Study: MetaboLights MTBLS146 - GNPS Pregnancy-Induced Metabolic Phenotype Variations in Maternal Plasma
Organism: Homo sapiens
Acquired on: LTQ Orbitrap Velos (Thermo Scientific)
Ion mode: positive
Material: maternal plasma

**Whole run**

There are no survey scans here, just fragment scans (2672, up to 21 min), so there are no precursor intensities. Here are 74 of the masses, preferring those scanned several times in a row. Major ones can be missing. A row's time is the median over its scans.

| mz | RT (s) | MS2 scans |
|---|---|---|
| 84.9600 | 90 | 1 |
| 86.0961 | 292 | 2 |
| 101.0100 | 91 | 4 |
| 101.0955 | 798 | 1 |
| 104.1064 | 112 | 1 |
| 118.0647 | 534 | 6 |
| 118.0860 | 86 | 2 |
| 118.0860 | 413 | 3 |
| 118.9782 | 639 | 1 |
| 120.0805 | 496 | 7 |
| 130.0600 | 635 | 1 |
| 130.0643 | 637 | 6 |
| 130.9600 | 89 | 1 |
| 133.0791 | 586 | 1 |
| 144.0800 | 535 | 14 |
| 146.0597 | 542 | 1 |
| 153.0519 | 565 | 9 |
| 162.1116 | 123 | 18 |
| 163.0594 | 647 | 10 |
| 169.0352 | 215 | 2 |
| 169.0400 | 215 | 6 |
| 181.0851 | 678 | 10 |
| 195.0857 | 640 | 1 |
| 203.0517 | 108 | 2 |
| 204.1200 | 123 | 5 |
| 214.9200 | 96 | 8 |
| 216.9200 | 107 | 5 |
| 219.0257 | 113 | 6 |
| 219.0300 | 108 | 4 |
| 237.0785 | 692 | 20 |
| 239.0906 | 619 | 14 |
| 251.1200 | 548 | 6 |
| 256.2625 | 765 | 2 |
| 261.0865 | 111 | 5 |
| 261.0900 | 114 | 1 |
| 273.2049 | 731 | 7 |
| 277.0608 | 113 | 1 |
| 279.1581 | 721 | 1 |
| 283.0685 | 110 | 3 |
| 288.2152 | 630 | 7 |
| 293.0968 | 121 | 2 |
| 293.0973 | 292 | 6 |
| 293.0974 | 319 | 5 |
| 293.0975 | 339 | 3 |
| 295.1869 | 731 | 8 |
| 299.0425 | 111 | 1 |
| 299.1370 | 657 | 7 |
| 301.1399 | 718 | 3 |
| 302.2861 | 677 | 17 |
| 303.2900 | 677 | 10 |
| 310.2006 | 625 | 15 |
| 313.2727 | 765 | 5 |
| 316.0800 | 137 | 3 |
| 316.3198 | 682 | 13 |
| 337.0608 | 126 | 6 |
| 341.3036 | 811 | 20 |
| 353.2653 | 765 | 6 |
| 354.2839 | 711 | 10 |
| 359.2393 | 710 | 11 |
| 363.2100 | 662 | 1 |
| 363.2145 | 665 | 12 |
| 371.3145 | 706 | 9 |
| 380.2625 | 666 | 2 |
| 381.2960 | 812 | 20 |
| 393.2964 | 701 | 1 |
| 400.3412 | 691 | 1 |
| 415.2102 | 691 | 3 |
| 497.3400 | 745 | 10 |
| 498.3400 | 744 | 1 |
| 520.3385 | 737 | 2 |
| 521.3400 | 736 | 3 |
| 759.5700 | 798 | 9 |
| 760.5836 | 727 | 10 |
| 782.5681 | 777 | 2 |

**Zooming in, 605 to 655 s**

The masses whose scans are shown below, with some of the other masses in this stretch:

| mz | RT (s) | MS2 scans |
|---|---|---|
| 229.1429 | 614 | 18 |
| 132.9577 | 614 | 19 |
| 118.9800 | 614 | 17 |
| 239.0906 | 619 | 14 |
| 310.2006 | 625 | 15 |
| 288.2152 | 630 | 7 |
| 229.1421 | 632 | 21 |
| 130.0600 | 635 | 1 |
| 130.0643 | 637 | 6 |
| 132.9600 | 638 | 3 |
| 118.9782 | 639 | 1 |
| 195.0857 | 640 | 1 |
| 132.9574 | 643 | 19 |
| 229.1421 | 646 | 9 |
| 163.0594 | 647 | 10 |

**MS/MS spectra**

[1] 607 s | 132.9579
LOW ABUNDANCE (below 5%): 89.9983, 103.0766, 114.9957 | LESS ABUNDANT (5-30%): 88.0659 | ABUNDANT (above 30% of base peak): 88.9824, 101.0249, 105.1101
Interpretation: Reads as inorganic or metal-containing ion. A better scan would help confirm this. Confidence 0.72.

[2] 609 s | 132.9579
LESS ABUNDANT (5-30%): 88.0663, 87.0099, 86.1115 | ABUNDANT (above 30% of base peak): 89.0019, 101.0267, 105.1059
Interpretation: Reads as inorganic or metal-containing ion. A better scan would help confirm this. Confidence 0.68.

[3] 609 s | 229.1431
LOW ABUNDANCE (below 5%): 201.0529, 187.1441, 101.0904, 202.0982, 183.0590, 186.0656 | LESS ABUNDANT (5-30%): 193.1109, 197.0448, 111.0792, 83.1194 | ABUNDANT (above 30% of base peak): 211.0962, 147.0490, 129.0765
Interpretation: Ion formula probably C12H21O4+. A better scan would help confirm this. Some main peaks are unassigned, so the spectrum may be mixed.

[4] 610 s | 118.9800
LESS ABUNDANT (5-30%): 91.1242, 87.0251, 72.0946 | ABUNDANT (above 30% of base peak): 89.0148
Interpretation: Reads as inorganic or metal-containing ion. A better scan would help confirm this. Confidence 0.78.

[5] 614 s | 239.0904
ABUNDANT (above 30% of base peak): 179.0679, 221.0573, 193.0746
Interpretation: Ion formula probably C12H15O5+. A better scan would help confirm this. Some main peaks are unassigned, so the spectrum may be mixed.

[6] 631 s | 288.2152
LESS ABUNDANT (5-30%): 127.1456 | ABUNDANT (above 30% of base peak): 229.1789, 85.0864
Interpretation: Ion formula probably C15H30NO4+. A better scan would help confirm this. Confidence 0.88.
Peak formulas, by exact mass: 229.1789: C13H25O3+ (C2H5NO lost)

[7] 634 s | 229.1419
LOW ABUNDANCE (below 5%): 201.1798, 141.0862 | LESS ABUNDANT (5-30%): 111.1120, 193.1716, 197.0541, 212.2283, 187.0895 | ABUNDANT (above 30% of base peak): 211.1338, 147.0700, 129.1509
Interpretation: Ion formula probably C12H21O4+. A better scan would help confirm this. Confidence 0.80.
Peak formulas, by exact mass: 211.1338: C12H19O3+ (H2O lost)

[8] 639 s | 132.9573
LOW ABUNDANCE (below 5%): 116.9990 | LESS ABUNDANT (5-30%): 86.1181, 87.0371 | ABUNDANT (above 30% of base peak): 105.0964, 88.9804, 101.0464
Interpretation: Reads as inorganic or metal-containing ion. A better scan would help confirm this. Confidence 0.63.

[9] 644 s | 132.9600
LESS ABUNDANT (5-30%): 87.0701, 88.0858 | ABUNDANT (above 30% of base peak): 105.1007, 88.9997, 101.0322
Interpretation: Reads as inorganic or metal-containing ion. A better scan would help confirm this. Confidence 0.78.

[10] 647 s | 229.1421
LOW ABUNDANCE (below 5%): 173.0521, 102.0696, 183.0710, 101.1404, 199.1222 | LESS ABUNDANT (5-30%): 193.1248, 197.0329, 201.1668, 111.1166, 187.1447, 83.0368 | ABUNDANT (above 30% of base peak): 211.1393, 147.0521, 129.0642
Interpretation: Ion formula probably C12H21O4+. A better scan would help confirm this. Some main peaks are unassigned, so the spectrum may be mixed.

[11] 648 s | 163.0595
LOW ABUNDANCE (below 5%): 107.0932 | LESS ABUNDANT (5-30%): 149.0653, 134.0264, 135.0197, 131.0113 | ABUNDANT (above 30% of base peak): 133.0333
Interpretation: Ion formula probably C6H11O5+. A better scan would help confirm this. Some main peaks are unassigned, so the spectrum may be mixed.

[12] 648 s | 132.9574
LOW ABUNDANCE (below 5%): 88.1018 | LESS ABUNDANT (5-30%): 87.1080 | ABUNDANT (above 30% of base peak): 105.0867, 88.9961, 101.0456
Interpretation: Reads as inorganic or metal-containing ion. A better scan would help confirm this. Confidence 0.60.

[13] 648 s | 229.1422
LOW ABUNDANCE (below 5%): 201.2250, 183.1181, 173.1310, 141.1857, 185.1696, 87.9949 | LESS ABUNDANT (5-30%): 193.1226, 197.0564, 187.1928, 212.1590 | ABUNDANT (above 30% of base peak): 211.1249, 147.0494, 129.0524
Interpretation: Ion formula probably C12H21O4+. A better scan would help confirm this. Some main peaks are unassigned, so the spectrum may be mixed.

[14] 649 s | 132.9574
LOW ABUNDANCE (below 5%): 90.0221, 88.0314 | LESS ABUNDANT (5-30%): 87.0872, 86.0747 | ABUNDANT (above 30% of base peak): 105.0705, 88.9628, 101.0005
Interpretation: Reads as inorganic or metal-containing ion. A better scan would help confirm this. Confidence 0.66.

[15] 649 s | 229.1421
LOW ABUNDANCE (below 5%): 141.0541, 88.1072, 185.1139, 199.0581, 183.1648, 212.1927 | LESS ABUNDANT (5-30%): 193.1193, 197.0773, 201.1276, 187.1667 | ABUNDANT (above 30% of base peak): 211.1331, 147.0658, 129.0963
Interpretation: Ion formula probably C12H21O4+. A better scan would help confirm this. Confidence 0.81.
Peak formulas, by exact mass: 211.1331: C12H19O3+ (H2O lost) | 147.0658: C6H11O4+ (C6H10 lost) | 141.0541: C7H9O3+ (C5H12O lost)

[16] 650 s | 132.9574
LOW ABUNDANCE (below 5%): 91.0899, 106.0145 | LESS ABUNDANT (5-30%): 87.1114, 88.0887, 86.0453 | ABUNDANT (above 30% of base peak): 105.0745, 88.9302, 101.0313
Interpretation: Reads as inorganic or metal-containing ion. A better scan would help confirm this. Confidence 0.66.

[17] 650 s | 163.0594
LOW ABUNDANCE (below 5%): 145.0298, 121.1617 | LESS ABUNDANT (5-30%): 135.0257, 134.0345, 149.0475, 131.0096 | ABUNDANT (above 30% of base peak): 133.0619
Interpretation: Ion formula probably C6H11O5+. A better scan would help confirm this. Some main peaks are unassigned, so the spectrum may be mixed.

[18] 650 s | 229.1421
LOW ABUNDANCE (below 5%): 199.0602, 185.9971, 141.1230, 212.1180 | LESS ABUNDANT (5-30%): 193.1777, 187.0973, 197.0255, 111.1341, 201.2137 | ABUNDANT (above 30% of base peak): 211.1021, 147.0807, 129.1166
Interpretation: Ion formula probably C12H21O4+. A better scan would help confirm this. Some main peaks are unassigned, so the spectrum may be mixed.

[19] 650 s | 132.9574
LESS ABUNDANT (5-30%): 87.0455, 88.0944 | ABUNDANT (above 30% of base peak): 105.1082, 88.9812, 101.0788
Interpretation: Reads as inorganic or metal-containing ion. A better scan would help confirm this. Confidence 0.68.

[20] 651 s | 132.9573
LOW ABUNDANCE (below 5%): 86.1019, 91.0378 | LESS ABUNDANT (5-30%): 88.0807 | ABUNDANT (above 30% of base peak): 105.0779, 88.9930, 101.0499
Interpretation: Reads as inorganic or metal-containing ion. A better scan would help confirm this. Confidence 0.57.

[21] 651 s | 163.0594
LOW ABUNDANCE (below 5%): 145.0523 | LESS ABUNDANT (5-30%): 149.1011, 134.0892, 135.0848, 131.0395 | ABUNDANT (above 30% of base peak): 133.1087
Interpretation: Ion formula probably C6H11O5+. A better scan would help confirm this. Some main peaks are unassigned, so the spectrum may be mixed.

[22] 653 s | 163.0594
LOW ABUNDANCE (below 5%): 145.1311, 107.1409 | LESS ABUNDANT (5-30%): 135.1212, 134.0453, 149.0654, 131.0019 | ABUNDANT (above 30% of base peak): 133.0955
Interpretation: Ion formula probably C6H11O5+. A better scan would help confirm this. Some main peaks are unassigned, so the spectrum may be mixed.

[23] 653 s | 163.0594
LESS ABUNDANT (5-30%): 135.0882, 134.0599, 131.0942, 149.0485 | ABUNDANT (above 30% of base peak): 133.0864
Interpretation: Ion formula probably C6H11O5+. A better scan would help confirm this. Some main peaks are unassigned, so the spectrum may be mixed.

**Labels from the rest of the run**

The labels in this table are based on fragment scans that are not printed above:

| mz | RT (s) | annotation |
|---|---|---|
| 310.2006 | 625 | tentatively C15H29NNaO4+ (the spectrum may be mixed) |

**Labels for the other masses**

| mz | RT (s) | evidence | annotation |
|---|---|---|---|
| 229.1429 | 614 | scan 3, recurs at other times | tentatively C12H21O4+ (the spectrum may be mixed) (perhaps background, or a peak's tail) |
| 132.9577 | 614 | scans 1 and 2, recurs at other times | probably an inorganic or metal-containing ion (perhaps background, or a peak's tail) |
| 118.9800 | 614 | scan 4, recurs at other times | probably an inorganic or metal-containing ion (perhaps background, or a peak's tail) |
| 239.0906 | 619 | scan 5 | tentatively C12H15O5+ (the spectrum may be mixed) |
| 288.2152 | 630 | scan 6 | tentatively C15H30NO4+ |
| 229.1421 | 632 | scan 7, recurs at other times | tentatively C12H21O4+ (perhaps background, or a peak's tail) |
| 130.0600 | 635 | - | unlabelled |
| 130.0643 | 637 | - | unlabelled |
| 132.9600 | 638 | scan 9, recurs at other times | probably an inorganic or metal-containing ion (perhaps background, or a peak's tail) |
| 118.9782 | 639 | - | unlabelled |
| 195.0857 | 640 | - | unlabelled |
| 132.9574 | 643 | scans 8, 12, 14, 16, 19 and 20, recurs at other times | probably an inorganic or metal-containing ion (perhaps background, or a peak's tail) |
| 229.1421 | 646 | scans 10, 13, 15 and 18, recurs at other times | tentatively C12H21O4+ (the spectrum may be mixed) (perhaps background, or a peak's tail) |
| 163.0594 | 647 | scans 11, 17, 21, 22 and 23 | tentatively C6H11O5+ (the spectrum may be mixed) |